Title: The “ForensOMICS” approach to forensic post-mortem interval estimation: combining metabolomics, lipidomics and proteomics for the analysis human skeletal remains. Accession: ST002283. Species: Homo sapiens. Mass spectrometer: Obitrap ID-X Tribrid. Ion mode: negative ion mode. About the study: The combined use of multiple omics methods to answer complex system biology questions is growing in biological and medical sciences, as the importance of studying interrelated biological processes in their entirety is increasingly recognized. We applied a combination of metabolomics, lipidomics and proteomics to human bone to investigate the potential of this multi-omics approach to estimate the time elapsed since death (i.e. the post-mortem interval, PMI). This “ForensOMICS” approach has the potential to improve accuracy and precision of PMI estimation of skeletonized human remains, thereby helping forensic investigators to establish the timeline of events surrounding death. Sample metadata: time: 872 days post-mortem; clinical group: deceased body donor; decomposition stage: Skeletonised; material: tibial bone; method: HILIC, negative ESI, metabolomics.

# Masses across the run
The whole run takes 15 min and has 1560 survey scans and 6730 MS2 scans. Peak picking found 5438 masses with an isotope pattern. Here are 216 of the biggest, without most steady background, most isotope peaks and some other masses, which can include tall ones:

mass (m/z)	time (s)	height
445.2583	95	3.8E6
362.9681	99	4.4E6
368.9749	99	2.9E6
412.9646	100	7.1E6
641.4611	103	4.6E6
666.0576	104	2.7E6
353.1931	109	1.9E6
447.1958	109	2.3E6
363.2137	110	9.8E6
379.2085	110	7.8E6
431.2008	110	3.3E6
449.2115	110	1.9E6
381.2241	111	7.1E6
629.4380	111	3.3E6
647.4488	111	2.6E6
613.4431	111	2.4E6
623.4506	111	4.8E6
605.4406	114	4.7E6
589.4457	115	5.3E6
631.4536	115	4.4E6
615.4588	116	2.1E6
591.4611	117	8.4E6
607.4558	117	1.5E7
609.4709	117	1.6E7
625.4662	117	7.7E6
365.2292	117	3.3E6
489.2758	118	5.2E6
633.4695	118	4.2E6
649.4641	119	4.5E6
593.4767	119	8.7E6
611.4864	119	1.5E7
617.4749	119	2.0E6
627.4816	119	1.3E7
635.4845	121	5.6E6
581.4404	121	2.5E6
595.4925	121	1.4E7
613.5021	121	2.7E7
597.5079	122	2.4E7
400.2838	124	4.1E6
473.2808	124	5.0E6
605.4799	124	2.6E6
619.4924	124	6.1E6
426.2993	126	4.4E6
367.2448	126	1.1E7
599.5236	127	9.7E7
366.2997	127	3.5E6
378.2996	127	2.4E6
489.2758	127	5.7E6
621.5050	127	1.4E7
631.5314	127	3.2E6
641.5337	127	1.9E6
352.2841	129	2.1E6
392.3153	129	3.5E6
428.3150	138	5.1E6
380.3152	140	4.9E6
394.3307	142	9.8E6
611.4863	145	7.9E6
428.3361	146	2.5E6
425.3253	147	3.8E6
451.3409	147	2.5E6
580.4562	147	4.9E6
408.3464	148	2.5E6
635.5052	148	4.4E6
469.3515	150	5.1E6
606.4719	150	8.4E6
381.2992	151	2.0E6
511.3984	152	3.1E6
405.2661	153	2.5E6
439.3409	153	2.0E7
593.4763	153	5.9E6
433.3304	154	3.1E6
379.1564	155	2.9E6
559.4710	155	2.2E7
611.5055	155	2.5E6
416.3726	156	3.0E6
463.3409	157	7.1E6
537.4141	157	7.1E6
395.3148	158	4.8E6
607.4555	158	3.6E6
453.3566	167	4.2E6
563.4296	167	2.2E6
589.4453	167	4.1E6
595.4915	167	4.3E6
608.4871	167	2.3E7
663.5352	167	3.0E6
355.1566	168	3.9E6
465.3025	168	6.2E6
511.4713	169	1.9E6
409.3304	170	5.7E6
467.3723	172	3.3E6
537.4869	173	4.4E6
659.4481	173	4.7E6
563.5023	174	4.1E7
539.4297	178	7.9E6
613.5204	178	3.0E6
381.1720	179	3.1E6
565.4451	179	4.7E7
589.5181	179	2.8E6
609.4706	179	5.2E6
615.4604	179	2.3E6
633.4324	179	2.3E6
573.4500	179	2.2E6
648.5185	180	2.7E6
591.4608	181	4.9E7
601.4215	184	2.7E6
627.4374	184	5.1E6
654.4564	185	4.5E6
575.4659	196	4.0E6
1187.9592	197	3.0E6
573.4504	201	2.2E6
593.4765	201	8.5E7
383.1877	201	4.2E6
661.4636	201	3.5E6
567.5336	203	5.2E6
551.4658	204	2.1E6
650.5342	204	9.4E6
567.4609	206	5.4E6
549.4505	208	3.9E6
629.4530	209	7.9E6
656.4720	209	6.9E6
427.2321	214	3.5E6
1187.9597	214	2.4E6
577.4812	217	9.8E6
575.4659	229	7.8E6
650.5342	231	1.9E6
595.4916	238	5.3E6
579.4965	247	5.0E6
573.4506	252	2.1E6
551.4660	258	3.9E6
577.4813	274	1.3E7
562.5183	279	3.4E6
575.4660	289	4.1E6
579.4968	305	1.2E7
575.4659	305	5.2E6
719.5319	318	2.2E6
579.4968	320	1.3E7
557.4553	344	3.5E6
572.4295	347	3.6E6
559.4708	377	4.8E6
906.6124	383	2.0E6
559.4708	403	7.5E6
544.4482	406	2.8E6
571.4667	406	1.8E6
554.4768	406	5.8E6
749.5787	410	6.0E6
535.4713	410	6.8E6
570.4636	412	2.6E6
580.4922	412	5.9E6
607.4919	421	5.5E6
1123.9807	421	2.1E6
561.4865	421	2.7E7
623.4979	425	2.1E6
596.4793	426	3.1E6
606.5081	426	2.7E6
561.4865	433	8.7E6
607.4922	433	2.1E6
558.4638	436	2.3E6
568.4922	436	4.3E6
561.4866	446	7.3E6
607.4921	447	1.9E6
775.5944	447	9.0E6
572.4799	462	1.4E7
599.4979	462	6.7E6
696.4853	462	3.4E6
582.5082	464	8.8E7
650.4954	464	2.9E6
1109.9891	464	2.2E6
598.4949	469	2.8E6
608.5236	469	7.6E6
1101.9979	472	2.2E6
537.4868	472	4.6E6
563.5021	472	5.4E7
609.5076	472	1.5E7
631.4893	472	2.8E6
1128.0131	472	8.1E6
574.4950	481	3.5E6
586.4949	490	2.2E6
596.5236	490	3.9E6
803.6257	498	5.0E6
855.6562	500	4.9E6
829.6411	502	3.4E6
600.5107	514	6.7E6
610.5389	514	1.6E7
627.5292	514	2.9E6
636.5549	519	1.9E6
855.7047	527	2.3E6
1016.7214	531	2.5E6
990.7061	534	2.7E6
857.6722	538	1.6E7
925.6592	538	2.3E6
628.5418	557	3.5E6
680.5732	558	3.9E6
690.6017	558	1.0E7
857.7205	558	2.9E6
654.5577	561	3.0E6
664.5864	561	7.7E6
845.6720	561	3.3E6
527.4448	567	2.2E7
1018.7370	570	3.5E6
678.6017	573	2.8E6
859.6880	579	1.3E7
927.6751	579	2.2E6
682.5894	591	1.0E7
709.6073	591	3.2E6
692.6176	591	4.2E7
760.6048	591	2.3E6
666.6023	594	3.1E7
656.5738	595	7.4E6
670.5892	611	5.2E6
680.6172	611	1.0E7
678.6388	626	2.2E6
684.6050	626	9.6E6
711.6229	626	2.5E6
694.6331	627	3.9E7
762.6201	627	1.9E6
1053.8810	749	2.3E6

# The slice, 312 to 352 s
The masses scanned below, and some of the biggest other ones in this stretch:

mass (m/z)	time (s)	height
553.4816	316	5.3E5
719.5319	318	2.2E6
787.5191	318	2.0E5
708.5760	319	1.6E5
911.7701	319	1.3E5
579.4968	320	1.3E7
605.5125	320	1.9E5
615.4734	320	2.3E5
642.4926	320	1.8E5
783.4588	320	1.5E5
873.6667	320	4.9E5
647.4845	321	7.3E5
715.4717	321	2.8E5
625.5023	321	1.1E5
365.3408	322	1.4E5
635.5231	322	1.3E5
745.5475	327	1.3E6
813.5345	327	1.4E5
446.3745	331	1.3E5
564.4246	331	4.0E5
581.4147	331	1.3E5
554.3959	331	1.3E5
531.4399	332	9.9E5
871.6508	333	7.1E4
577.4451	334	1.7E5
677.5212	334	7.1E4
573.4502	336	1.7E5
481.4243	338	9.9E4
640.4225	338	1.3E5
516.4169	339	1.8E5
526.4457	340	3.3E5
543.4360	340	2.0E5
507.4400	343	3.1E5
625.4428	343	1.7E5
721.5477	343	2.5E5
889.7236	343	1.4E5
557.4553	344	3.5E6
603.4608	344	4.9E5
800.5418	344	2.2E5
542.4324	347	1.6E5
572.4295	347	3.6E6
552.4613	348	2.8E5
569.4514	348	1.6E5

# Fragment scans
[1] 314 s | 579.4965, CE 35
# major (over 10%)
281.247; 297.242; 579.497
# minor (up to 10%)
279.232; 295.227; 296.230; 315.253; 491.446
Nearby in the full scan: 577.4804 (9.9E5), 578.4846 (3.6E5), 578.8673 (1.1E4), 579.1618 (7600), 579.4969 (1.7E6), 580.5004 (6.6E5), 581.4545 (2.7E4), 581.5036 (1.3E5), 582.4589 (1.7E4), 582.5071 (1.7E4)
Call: Composition C36H67O5-; not identified further. Likely class: Fatty Acyls.
Peaks: 579.497: C36H67O5- precursor | 315.253: C18H35O4- | 297.242: C18H33O3- | 281.247: C18H33O2- | 279.232: C18H31O2-

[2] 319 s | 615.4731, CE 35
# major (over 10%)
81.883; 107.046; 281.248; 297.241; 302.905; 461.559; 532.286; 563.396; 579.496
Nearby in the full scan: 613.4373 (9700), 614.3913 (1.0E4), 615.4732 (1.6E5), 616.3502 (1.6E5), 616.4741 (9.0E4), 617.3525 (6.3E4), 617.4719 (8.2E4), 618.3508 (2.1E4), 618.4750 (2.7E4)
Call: Elutes with scan 1, and together they fit one molecule, C36H68O5, as [M-H]- there and [M+Cl]- here. So this ion is probably C36H68ClO5-.
Peaks: 579.496: C36H67O5- (HCl lost) | 297.241: C18H33O3- | 281.248: C18H33O2-

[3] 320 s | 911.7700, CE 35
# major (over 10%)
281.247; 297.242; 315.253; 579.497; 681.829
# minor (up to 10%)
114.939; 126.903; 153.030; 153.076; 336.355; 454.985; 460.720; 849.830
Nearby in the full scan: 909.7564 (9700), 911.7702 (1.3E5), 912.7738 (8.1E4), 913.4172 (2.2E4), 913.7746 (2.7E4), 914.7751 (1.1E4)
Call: Ion formula probably C58H103O7-.
Peaks: 579.497: C36H67O5- | 315.253: C18H35O4- | 297.242: C18H33O3- | 281.247: C18H33O2- | 153.076: C5H13O5-

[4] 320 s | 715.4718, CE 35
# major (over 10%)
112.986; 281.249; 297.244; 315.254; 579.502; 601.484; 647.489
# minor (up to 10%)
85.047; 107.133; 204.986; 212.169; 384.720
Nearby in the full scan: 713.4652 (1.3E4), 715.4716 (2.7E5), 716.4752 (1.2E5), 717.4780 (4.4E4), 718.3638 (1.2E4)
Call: Ion formula probably C40H66F3O7-. Another ion of the same compound would help confirm this.
Peaks: 315.254: C18H35O4- | 297.244: C18H33O3- | 281.249: C18H33O2- | 112.986: C2F3O2-

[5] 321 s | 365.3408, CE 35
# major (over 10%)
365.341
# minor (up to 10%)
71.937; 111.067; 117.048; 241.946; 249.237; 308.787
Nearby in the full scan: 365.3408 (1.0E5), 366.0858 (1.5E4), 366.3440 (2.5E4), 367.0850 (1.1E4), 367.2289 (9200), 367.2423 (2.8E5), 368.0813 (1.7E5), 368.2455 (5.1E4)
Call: Ion formula probably C24H45O2-. Another ion of the same compound would help confirm this.

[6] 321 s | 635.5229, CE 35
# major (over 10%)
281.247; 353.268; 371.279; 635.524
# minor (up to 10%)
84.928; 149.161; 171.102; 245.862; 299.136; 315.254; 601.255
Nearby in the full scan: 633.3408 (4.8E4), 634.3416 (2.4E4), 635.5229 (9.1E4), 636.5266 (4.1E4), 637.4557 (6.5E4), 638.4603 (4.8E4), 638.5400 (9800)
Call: Composition C39H71O6-; not identified further.
Peaks: 635.524: C39H71O6- precursor | 371.279: C21H39O5- | 353.268: C21H37O4- | 315.254: C18H35O4- | 281.247: C18H33O2- | 171.102: C9H15O3-

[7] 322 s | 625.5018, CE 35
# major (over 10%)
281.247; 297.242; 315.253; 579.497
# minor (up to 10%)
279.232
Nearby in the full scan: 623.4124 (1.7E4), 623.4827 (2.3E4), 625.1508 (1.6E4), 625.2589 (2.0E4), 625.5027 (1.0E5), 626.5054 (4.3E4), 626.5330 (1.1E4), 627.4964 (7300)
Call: Appears at about the same time as scan 1, and the two masses fit one molecule, C36H68O5, as [M-H]- there and [M+HCOO]- here. That would make the ion C37H69O7-.
Peaks: 579.497: C36H67O5- (CH2O2 lost) | 315.253: C18H35O4- | 297.242: C18H33O3- | 281.247: C18H33O2-

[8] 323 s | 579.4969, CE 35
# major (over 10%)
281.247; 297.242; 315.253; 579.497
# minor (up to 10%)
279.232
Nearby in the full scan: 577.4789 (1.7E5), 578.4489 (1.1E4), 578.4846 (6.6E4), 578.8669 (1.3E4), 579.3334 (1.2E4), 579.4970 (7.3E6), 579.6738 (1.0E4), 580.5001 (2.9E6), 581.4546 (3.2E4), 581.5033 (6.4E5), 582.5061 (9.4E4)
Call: Composition C36H67O5-; not identified further.
Peaks: 579.497: C36H67O5- precursor | 315.253: C18H35O4- | 297.242: C18H33O3- | 281.247: C18H33O2- | 279.232: C18H31O2-

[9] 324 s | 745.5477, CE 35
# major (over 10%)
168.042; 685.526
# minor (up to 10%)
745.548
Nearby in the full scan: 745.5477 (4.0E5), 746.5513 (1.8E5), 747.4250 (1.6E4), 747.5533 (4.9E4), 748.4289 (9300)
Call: Lipid SM 34:2;O2 (C39H77N2O6P, [M+HCOO]-); chains and positions are not fixed.
Peaks: 745.548: C40H78N2O8P- precursor | 685.526: C38H74N2O6P- (C2H4O2 lost) | 168.042: C4H11NO4P-

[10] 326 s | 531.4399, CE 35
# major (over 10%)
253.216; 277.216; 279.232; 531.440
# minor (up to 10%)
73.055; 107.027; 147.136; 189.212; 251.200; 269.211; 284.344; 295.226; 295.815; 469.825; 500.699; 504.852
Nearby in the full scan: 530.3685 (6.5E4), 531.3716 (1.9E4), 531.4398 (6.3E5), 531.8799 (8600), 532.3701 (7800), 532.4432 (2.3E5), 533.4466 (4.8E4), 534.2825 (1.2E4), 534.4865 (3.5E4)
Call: Composition C34H59O4-; not identified further. Likely class: Fatty Acyls.
Peaks: 531.440: C34H59O4- precursor | 295.226: C18H31O3- | 279.232: C18H31O2- | 277.216: C18H29O2- | 269.211: C16H29O3- | 253.216: C16H29O2- | 251.200: C16H27O2-

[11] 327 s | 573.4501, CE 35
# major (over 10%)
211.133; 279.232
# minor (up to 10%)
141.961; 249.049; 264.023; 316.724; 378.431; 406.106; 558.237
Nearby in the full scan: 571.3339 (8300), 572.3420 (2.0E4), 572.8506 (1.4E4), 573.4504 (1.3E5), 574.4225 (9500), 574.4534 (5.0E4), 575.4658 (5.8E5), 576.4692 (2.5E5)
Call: Ion formula probably C34H62NaO5-. Another ion of the same compound would help confirm this.
Peaks: 211.133: C12H19O3-

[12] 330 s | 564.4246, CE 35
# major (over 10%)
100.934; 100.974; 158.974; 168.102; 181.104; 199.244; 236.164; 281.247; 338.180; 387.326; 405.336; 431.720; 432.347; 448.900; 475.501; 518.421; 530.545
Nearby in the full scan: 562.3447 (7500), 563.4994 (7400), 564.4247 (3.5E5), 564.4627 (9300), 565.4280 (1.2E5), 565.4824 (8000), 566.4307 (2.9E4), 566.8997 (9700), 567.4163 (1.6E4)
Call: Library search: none. Tentative formulas, best first: C33H58NO6- 0.77; C28H58N3O8- 0.09. If C33H58NO6-: assigned product ions: 518.421 C32H56NO4-, 432.347 C27H46NO3-, 405.336 C26H45O3-, 387.326 C26H43O2-, 281.247 C18H33O2-, 236.164 C14H22NO2-, 199.244 C14H31-, 168.102 C9H14NO2-. Mass differences fit CH2O2 to 518.421.

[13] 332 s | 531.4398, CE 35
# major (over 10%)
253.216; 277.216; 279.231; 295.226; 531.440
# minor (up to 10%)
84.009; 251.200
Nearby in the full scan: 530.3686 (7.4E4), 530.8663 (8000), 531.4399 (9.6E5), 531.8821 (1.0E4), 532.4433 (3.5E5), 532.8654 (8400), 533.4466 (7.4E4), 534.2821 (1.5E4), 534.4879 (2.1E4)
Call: Composition C34H59O4-; not identified further. Likely class: Fatty Acyls.
Peaks: 531.440: C34H59O4- precursor | 295.226: C18H31O3- | 279.231: C18H31O2- | 277.216: C18H29O2- | 253.216: C16H29O2-

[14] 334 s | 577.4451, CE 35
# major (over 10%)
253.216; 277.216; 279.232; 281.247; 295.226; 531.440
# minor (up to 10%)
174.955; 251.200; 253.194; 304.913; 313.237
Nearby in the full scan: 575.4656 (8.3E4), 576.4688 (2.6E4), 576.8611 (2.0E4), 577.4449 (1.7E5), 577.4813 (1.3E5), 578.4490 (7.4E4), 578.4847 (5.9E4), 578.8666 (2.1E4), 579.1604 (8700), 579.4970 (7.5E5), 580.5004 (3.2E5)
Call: Composition C35H61O6-; not identified further.
Peaks: 531.440: C34H59O4- (CH2O2 lost) | 295.226: C18H31O3- | 281.247: C18H33O2- | 279.232: C18H31O2- | 277.216: C18H29O2- | 253.216: C16H29O2-

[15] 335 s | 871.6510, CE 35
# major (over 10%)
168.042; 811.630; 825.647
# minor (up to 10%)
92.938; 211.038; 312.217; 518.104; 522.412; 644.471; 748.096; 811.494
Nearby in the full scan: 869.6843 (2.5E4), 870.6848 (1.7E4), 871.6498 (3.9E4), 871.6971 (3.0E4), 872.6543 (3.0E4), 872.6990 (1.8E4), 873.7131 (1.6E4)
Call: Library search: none. Formula: undetermined. Mass differences fit CH2O2 to 825.647, C2H4O2 to 811.630.

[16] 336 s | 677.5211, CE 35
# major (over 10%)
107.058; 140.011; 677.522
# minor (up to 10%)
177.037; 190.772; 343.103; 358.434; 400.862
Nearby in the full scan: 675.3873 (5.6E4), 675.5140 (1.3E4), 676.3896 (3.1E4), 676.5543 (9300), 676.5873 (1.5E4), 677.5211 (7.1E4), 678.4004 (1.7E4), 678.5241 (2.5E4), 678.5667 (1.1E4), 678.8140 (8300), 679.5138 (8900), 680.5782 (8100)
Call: A weak lead: PE-Cer 34:0;O3, C36H75N2O7P, [M-H]-.

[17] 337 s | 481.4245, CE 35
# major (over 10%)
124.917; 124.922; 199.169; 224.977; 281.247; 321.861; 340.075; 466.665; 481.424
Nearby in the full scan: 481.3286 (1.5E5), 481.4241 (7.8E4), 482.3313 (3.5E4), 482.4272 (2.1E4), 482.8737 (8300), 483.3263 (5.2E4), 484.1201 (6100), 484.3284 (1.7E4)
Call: Ion formula probably C30H57O4-. The spectrum may be mixed.
Peaks: 481.424: C30H57O4- precursor | 281.247: C18H33O2- | 199.169: C12H23O2-

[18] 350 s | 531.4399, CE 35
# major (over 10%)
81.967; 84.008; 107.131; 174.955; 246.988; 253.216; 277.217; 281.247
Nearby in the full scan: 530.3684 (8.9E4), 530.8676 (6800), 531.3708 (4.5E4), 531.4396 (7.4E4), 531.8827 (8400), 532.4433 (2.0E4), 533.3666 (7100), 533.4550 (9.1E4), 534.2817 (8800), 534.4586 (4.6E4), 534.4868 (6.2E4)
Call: Ion formula probably C34H59O4-.
Peaks: 281.247: C18H33O2- | 277.217: C18H29O2- | 253.216: C16H29O2-

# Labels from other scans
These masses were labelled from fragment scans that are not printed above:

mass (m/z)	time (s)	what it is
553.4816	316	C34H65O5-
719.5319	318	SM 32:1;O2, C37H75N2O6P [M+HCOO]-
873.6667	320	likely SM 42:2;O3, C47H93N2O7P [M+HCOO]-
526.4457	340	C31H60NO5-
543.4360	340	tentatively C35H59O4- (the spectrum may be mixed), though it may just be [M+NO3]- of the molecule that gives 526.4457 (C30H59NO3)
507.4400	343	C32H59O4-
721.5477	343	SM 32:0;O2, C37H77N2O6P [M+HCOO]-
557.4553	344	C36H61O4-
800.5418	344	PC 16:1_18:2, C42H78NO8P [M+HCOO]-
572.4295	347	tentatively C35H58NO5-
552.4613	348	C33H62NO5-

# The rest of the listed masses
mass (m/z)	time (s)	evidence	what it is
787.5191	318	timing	probably [M+HCOO+HCOONa]- of the molecule that gives 719.5319 (SM 32:1;O2)
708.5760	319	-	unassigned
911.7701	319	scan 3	tentatively C58H103O7-
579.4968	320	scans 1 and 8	C36H67O5-, which with 625.5023, 615.4734, 642.4926 and 647.4845 fits [M-H]- of C36H68O5
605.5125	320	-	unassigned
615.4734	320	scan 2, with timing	probably [M+Cl]- of the molecule that gives 579.4968 (C36H68O5)
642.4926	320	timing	probably [M+NO3]- of the molecule that gives 579.4968 (C36H68O5)
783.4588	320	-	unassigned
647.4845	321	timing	probably [M-H+HCOONa]- of the molecule that gives 579.4968 (C36H68O5)
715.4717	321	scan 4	tentatively C40H66F3O7-
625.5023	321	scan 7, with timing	probably [M+HCOO]- of the molecule that gives 579.4968 (C36H68O5)
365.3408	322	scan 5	tentatively C24H45O2-
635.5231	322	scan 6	C39H71O6-
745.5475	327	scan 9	SM 34:2;O2, C39H77N2O6P [M+HCOO]-
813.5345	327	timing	probably [M+HCOO+HCOONa]- of the molecule that gives 745.5475 (SM 34:2;O2)
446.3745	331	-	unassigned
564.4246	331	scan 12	unassigned
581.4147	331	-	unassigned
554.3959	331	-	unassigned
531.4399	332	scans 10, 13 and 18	C34H59O4-
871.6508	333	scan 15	unassigned
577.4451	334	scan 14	C35H61O6-
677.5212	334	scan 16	tentatively PE-Cer 34:0;O3, C36H75N2O7P [M-H]-
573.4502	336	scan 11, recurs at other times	tentatively C34H62NaO5- (perhaps background, or a peak's tail)
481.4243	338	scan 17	tentatively C30H57O4- (the spectrum may be mixed)
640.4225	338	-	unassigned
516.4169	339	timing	probably [M+Cl]- of the molecule that gives 526.4457 (C30H59NO3)
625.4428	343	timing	probably [M-H+HCOONa]- of the molecule that gives 557.4553 (C36H62O4)
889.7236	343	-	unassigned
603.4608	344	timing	probably [M+HCOO]- of the molecule that gives 557.4553 (C36H62O4)
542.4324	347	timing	probably [M+Cl]- of the molecule that gives 552.4613 (C32H61NO3)
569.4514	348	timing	probably [M+NO3]- of the molecule that gives 552.4613 (C32H61NO3)

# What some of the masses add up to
- At 318 s, 2 masses probably come from one molecule, SM 32:1;O2 (C37H75N2O6P): 719.5319 [M+HCOO]- and 787.5191 [M+HCOO+HCOONa]-.
- At 320 s, 5 masses probably come from one molecule, C36H68O5: 579.4968 [M-H]-, 625.5023 [M+HCOO]-, 615.4734 [M+Cl]-, 642.4926 [M+NO3]- and 647.4845 [M-H+HCOONa]-.
- At 327 s, 2 masses probably come from one molecule, SM 34:2;O2 (C39H77N2O6P): 745.5475 [M+HCOO]- and 813.5345 [M+HCOO+HCOONa]-.
- At 340 s, 2 masses probably come from one molecule, C30H59NO3: 526.4457 [M+HCOO]- and 516.4169 [M+Cl]-.
- At 344 s, 3 masses probably come from one molecule, C36H62O4: 557.4553 [M-H]-, 603.4608 [M+HCOO]- and 625.4428 [M-H+HCOONa]-.
- At 348 s, 3 masses probably come from one molecule, C32H61NO3: 552.4613 [M+HCOO]-, 542.4324 [M+Cl]- and 569.4514 [M+NO3]-.